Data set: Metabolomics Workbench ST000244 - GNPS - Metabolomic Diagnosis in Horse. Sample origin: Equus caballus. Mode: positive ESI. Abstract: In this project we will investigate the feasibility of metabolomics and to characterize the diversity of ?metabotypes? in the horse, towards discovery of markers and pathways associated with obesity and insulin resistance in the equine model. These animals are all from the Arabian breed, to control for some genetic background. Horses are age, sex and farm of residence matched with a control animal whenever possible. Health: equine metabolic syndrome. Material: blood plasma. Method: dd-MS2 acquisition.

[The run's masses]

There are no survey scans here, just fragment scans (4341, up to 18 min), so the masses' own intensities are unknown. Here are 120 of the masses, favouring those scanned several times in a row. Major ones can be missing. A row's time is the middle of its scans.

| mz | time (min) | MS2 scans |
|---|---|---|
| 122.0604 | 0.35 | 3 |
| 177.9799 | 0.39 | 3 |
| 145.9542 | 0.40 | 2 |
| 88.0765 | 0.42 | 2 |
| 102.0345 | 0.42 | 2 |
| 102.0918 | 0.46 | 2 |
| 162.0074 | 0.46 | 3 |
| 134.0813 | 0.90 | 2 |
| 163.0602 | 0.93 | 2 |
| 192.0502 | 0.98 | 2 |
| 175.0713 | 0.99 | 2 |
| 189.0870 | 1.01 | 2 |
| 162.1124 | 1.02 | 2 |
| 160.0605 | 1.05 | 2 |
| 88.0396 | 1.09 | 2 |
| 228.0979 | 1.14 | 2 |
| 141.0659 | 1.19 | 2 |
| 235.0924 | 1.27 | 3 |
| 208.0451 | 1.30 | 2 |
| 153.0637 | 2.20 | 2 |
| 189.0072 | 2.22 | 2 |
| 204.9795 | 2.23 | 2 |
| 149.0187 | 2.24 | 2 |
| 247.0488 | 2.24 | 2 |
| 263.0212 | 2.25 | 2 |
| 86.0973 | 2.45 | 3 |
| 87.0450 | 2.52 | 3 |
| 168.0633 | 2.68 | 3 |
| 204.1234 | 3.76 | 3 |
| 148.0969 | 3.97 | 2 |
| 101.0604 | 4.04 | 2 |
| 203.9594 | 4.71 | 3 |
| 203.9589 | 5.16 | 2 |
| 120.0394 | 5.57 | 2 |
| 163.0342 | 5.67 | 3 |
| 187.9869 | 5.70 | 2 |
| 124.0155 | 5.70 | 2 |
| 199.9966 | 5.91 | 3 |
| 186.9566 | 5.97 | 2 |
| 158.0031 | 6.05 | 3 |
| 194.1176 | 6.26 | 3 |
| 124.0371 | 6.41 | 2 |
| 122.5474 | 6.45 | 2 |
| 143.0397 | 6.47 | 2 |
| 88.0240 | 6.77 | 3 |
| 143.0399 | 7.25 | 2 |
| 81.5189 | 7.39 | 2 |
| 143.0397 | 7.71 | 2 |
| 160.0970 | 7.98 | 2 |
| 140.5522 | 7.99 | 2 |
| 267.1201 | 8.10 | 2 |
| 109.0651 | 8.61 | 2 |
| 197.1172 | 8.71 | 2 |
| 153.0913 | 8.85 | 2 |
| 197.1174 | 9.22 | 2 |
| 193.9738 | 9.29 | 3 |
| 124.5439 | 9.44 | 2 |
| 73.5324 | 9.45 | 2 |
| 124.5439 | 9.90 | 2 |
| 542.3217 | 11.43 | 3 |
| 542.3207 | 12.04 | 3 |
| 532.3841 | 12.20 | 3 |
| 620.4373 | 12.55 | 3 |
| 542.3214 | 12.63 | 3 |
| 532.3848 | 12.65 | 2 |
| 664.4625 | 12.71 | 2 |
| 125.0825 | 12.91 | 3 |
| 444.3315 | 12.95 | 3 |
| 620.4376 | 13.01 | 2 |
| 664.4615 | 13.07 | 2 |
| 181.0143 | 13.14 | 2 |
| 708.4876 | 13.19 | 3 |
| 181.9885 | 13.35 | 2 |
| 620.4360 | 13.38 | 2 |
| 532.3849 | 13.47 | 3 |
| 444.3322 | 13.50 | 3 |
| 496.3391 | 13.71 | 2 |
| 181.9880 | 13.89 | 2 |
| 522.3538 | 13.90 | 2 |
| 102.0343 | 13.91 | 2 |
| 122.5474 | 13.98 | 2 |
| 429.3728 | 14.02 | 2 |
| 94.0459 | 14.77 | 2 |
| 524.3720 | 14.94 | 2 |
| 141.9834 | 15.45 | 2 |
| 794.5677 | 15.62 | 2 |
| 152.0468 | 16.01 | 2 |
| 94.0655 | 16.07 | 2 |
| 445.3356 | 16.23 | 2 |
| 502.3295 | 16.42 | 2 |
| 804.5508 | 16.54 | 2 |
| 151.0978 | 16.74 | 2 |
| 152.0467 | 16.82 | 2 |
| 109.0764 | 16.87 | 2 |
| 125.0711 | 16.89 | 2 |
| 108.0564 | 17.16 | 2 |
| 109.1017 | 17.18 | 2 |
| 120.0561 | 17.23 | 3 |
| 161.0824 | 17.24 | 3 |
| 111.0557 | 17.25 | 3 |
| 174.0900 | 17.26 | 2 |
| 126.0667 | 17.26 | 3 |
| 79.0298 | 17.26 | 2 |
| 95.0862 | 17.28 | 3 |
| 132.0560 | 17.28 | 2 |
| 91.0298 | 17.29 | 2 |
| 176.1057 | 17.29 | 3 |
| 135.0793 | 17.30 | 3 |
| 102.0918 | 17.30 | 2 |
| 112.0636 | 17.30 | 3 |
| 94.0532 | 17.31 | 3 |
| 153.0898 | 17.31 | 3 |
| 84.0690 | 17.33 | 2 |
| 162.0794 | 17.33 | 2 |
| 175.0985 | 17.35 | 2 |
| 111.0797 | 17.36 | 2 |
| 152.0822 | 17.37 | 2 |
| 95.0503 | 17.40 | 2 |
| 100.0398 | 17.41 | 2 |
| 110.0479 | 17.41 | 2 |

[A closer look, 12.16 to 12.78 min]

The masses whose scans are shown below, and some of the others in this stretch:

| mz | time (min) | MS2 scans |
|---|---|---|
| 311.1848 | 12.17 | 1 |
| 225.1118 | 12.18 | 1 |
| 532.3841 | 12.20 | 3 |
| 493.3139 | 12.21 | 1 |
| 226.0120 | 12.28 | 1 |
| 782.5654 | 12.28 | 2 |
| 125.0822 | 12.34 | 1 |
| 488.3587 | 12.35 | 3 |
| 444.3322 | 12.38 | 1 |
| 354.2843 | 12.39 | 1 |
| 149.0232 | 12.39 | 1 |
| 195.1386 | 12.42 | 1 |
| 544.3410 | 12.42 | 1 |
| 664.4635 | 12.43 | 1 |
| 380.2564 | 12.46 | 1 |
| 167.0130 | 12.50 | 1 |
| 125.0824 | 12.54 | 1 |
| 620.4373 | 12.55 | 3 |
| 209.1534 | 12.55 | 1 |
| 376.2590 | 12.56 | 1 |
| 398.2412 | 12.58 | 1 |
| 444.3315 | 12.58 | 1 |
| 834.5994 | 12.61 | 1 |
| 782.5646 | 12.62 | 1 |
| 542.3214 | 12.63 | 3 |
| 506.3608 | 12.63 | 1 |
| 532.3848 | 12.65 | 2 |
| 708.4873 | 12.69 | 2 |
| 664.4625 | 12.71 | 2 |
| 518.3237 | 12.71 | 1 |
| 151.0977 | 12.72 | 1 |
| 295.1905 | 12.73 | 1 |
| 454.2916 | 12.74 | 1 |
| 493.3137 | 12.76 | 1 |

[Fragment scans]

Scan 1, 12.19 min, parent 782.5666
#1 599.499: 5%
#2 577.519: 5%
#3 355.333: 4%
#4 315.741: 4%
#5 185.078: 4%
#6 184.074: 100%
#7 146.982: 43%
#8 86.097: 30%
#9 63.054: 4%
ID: The ion is C42H82NNaO8P+. Confidence 0.95.
Assigned peaks: 86.097 C5H12N+ | 146.982 C2H5NaO4P+

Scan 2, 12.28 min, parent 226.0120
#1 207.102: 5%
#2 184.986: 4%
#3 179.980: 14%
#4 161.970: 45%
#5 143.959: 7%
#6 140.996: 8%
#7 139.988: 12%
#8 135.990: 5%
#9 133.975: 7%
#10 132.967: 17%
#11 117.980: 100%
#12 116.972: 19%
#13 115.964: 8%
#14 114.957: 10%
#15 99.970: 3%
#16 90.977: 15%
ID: Likely inorganic or metal-containing ion. Confidence 0.80.

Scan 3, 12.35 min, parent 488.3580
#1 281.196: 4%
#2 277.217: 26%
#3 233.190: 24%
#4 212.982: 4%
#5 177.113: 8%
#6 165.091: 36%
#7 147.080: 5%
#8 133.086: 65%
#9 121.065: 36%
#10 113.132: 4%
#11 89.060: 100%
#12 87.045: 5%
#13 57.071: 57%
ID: Likely CC(C)(C)CC(C)(C)c1ccc(OCCOCCOCCOCCOCCOCCO)cc1 (C26H46O7, [M+NH4]+). Confidence 0.77.
Possible structures for C26H46O7 [M+NH4]+ (probability): CC(C)(C)CC(C)(C)c1ccc(OCCOCCOCCOCCOCCOCCO)cc1: 0.77 | other: 0.23
Assigned peaks: 57.071 C4H9+ (*C(C)(C)C) | 87.045 C4H7O2+ | 121.065 C8H9O+ | 147.080 C10H11O+ | 165.091 C10H13O2+ | 233.190 C16H25O+ (*CCOc1ccc(C(C)(C)CC(C)(C)C)cc1)

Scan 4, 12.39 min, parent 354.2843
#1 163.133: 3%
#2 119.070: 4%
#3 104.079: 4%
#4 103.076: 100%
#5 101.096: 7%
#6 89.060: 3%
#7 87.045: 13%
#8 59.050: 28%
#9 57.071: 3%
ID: Likely formula C17H36O6 ([M+NH4]+, ion C17H40NO6+). Confidence 0.95.
Possible structures for C17H36O6 [M+NH4]+ (probability): CCCCOCCOCCOCOCCOCCOCCCC: 0.42 | other: 0.58
Assigned peaks: 59.050 C3H7O+ | 87.045 C4H7O2+ | 101.096 C6H13O+ | 103.076 C5H11O2+ | 119.070 C5H11O3+

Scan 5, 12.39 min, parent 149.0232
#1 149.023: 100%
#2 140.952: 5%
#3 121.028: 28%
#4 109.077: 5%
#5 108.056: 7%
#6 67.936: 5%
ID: The ion is C8H5O3+. Confidence 0.91.
Assigned peaks: 121.028 C7H5O2+ (loss of CO) | 149.023 C8H5O3+ precursor

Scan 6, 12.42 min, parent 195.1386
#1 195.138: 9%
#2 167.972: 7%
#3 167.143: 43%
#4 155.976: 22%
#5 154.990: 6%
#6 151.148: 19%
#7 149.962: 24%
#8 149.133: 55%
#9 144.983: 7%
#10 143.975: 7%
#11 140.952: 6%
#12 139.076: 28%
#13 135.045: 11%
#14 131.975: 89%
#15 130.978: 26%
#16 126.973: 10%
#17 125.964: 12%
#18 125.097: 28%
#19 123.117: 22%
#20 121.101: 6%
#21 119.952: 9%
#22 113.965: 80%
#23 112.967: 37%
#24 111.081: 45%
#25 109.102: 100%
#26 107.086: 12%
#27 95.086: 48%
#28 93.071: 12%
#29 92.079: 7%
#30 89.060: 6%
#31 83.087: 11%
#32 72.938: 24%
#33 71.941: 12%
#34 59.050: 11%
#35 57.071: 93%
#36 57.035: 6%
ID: The ion is C12H19O2+. Confidence 0.99.
Assigned peaks: 57.035 C3H5O+ | 57.071 C4H9+ | 59.050 C3H7O+ | 83.087 C6H11+ | 93.071 C7H9+ | 95.086 C7H11+ | 107.086 C8H11+ (loss of C4H8O2) | 109.102 C8H13+ (loss of C4H6O2) | 111.081 C7H11O+ (loss of C5H8O) | 121.101 C9H13+ (loss of C3H6O2) | 123.117 C9H15+ (loss of C3H4O2) | 125.097 C8H13O+ (loss of C4H6O) | 139.076 C8H11O2+ (loss of C4H8) | 149.133 C11H17+ (loss of CH2O2) | 151.148 C11H19+ (loss of CO2) | 167.143 C11H19O+ (loss of CO) | 195.138 C12H19O2+ precursor

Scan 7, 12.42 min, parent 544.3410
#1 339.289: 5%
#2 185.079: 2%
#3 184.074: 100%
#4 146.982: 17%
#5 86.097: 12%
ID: A weak lead: LPC 20:4, C28H50NO7P, [M+H]+. Confidence 0.52.
Assigned peaks: 86.097 C5H12N+ | 184.074 C5H15NO4P+

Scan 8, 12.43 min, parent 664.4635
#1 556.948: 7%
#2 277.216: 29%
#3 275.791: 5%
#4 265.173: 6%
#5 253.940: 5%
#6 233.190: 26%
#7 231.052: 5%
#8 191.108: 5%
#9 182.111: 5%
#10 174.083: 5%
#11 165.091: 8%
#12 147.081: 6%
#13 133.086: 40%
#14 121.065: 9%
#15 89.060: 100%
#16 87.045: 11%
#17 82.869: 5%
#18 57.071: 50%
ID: Likely formula C34H62O11 ([M+NH4]+, ion C34H66NO11+). Confidence 0.95.
Possible structures for C34H62O11 [M+NH4]+ (probability): Oxtoxynol-10, CC(C)(C)CC(C)(C)c1ccc(OCCOCCOCCOCCOCCOCCOCCOCCOCCOCCO)cc1: 0.48 | CCCCCCCCc1ccc(OCCOCCOCCOCCOCCOCCOCCOCCOCCOCCO)cc1: 0.10 | other: 0.42
Assigned peaks: 57.071 C4H9+ | 87.045 C4H7O2+ | 89.060 C4H9O2+ | 121.065 C8H9O+ | 133.086 C6H13O3+ | 147.081 C10H11O+ | 165.091 C10H13O2+ | 191.108 C12H15O2+ | 233.190 C16H25O+

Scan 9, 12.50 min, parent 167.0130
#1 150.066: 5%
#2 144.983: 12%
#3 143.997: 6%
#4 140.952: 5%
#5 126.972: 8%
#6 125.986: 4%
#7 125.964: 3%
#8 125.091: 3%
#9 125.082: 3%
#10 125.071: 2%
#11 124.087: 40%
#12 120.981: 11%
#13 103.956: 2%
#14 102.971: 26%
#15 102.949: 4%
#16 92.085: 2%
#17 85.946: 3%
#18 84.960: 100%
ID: Likely inorganic or metal-containing ion. Confidence 0.80.

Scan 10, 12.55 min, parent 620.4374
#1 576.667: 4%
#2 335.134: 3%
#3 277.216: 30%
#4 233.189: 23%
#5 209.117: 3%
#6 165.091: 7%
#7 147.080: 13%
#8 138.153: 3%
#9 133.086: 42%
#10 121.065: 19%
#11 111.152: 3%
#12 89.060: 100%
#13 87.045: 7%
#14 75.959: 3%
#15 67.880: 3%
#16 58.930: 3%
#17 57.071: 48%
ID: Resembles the [M+NH4]+ spectrum of Nonoxynol-9 (CCCCCCCCCc1ccc(OCCOCCOCCOCCOCCOCCOCCOCCOCCO)cc1, m/z 634.4525); the precursor differs by -CH2. Ion C32H62NO10+, neutral C32H58O10. The scaffold is a hypothesis.
Assigned peaks: 57.071 C4H9+ | 87.045 C4H7O2+ | 89.060 C4H9O2+ | 121.065 C8H9O+ | 133.086 C6H13O3+ | 147.080 C10H11O+ | 165.091 C10H13O2+ | 209.117 C12H17O3+ | 277.216 C18H29O2+

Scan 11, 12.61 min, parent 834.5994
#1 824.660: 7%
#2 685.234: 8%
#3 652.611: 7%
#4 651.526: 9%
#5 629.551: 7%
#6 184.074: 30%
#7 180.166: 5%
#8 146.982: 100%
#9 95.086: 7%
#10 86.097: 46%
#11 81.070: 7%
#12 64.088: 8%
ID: Likely formula C46H86NO8P ([M+Na]+, ion C46H86NNaO8P+). Confidence 0.80. Class: Glycerophospholipids.
Assigned peaks: 81.070 C6H9+ | 86.097 C5H12N+ | 95.086 C7H11+ | 146.982 C2H5NaO4P+

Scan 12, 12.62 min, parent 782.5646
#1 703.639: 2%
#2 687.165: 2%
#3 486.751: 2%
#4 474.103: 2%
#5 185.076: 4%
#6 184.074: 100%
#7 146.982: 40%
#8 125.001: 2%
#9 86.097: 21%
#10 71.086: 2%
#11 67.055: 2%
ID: The ion is C42H82NNaO8P+. Confidence 0.95.
Assigned peaks: 86.097 C5H12N+ | 146.982 C2H5NaO4P+

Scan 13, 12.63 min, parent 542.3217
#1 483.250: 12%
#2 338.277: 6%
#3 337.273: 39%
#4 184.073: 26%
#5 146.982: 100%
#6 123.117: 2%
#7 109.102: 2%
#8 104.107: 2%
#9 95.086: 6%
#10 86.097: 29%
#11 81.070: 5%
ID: Likely formula C26H50NO7P ([M+Na]+, ion C26H50NNaO7P+). Confidence 0.97.
Assigned peaks: 81.070 C6H9+ | 86.097 C5H12N+ | 95.086 C7H11+ | 146.982 C2H5NaO4P+ | 483.250 C23H41NaO7P+ (loss of C3H9N)

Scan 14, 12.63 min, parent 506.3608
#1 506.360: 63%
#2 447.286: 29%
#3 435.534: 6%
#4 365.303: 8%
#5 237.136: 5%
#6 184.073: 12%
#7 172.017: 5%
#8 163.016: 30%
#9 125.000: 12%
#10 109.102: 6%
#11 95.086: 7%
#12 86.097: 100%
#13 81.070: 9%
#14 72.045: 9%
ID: The ion is C26H53NO6P+. Confidence 1.00.
Assigned peaks: 72.045 C3H6NO+ | 81.070 C6H9+ | 86.097 C5H12N+ | 95.086 C7H11+ | 109.102 C8H13+ | 125.000 C2H6O4P+ | 163.016 C5H8O4P+ | 172.017 C6H7NO3P+ | 184.073 C5H15NO4P+ | 506.360 C26H53NO6P+ precursor

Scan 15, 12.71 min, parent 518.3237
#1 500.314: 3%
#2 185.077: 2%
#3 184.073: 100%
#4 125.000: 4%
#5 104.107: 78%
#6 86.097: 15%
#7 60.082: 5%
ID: Fragments are those of a lysophosphatidylcholine. Mass fits LPC 18:3, C26H48NO7P, as [M+H]+. Double-bond position and branching are not determined.
Assigned peaks: 60.082 C3H10N+ | 86.097 C5H12N+ | 104.107 C5H14NO+ | 125.000 C2H6O4P+ | 184.073 C5H15NO4P+

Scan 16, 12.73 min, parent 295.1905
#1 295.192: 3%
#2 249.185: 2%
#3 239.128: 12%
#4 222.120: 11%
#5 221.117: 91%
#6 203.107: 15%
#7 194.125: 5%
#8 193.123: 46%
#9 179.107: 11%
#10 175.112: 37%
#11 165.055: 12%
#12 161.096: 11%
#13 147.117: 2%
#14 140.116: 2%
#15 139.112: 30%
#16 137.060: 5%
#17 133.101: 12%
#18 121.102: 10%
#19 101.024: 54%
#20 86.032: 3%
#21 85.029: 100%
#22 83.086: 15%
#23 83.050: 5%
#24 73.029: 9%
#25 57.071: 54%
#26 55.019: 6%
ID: Likely formula C17H26O4 ([M+H]+, ion C17H27O4+). Confidence 0.88.
Assigned peaks: 55.019 C3H3O+ | 57.071 C4H9+ | 73.029 C3H5O2+ | 83.050 C5H7O+ | 83.086 C6H11+ | 85.029 C4H5O2+ | 101.024 C4H5O3+ | 121.102 C9H13+ | 133.101 C10H13+ | 137.060 C8H9O2+ | 139.112 C9H15O+ | 161.096 C11H13O+ | 165.055 C9H9O3+ | 175.112 C12H15O+ | 179.107 C11H15O2+ | 193.123 C12H17O2+ | 221.117 C13H17O3+ (loss of C4H10O) | 239.128 C13H19O4+ (loss of C4H8) | 295.192 C17H27O4+ precursor

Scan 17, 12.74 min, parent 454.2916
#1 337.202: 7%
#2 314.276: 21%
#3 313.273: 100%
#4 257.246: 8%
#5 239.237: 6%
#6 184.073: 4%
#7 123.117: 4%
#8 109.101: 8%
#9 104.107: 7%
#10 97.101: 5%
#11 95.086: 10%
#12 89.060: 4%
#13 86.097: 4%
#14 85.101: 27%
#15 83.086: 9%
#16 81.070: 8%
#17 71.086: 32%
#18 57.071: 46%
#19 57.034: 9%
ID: LPE 16:0, C21H44NO7P, [M+H]+; lysophosphatidylethanolamine by its class-specific fragments.
Assigned peaks: 57.034 C3H5O+ | 57.071 C4H9+ | 71.086 C5H11+ | 81.070 C6H9+ | 83.086 C6H11+ | 85.101 C6H13+ | 89.060 C4H9O2+ | 95.086 C7H11+ | 97.101 C7H13+ | 109.101 C8H13+ | 123.117 C9H15+ | 239.237 C16H31O+

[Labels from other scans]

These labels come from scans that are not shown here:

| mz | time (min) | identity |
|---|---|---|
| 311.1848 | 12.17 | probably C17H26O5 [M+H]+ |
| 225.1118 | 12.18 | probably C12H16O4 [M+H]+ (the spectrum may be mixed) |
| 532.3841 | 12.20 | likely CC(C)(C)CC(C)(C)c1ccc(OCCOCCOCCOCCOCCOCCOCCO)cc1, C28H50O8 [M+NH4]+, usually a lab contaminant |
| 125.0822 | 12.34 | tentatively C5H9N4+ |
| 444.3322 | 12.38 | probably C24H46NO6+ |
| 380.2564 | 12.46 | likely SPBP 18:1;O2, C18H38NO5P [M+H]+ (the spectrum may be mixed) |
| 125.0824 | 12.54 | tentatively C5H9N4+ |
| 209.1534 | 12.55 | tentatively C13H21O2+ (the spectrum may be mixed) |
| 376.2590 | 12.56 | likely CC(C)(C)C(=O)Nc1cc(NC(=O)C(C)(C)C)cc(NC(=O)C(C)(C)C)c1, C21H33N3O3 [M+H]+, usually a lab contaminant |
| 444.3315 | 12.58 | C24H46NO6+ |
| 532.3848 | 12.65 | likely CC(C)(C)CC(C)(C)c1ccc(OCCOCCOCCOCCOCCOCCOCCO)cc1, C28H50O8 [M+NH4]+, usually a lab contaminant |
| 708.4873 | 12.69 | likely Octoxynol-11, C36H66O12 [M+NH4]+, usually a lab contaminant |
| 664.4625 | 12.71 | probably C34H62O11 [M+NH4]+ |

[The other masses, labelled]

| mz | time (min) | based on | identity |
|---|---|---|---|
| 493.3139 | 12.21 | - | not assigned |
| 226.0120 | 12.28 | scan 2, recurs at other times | probably an inorganic or metal-containing ion (perhaps background, or a peak's tail) |
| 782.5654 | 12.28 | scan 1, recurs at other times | C42H82NNaO8P+ (perhaps background, or a peak's tail) |
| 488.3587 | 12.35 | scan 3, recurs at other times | likely CC(C)(C)CC(C)(C)c1ccc(OCCOCCOCCOCCOCCOCCO)cc1, C26H46O7 [M+NH4]+, usually a lab contaminant (perhaps background, or a peak's tail) |
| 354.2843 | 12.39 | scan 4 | probably C17H36O6 [M+NH4]+ |
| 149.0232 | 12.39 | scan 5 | C8H5O3+ |
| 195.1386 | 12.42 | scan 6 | C12H19O2+ |
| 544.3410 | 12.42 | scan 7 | tentatively LPC 20:4, C28H50NO7P [M+H]+ |
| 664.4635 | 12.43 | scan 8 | probably C34H62O11 [M+NH4]+ |
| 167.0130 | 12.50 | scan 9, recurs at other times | probably an inorganic or metal-containing ion (perhaps background, or a peak's tail) |
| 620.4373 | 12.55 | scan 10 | probably C32H58O10 [M+NH4]+ |
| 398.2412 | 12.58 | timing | probably [M+Na]+ of the molecule that gives 376.2590 (C21H33N3O3), usually a lab contaminant |
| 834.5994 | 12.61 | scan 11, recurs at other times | probably C46H86NO8P [M+Na]+ (perhaps background, or a peak's tail) |
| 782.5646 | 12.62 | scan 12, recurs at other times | C42H82NNaO8P+ (perhaps background, or a peak's tail) |
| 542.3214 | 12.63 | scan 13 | probably C26H50NO7P [M+Na]+ |
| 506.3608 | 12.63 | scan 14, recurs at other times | C26H53NO6P+ (perhaps background, or a peak's tail) |
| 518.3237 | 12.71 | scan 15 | LPC 18:3, C26H48NO7P [M+H]+ |
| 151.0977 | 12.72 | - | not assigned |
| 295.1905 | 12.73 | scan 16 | probably C17H26O4 [M+H]+ |
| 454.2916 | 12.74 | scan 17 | LPE 16:0, C21H44NO7P [M+H]+ |
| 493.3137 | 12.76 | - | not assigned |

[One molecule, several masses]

- At 12.56 min, 2 masses probably come from one molecule, likely CC(C)(C)C(=O)Nc1cc(NC(=O)C(C)(C)C)cc(NC(=O)C(C)(C)C)c1 (C21H33N3O3), usually a lab contaminant: 376.2590 [M+H]+ and 398.2412 [M+Na]+.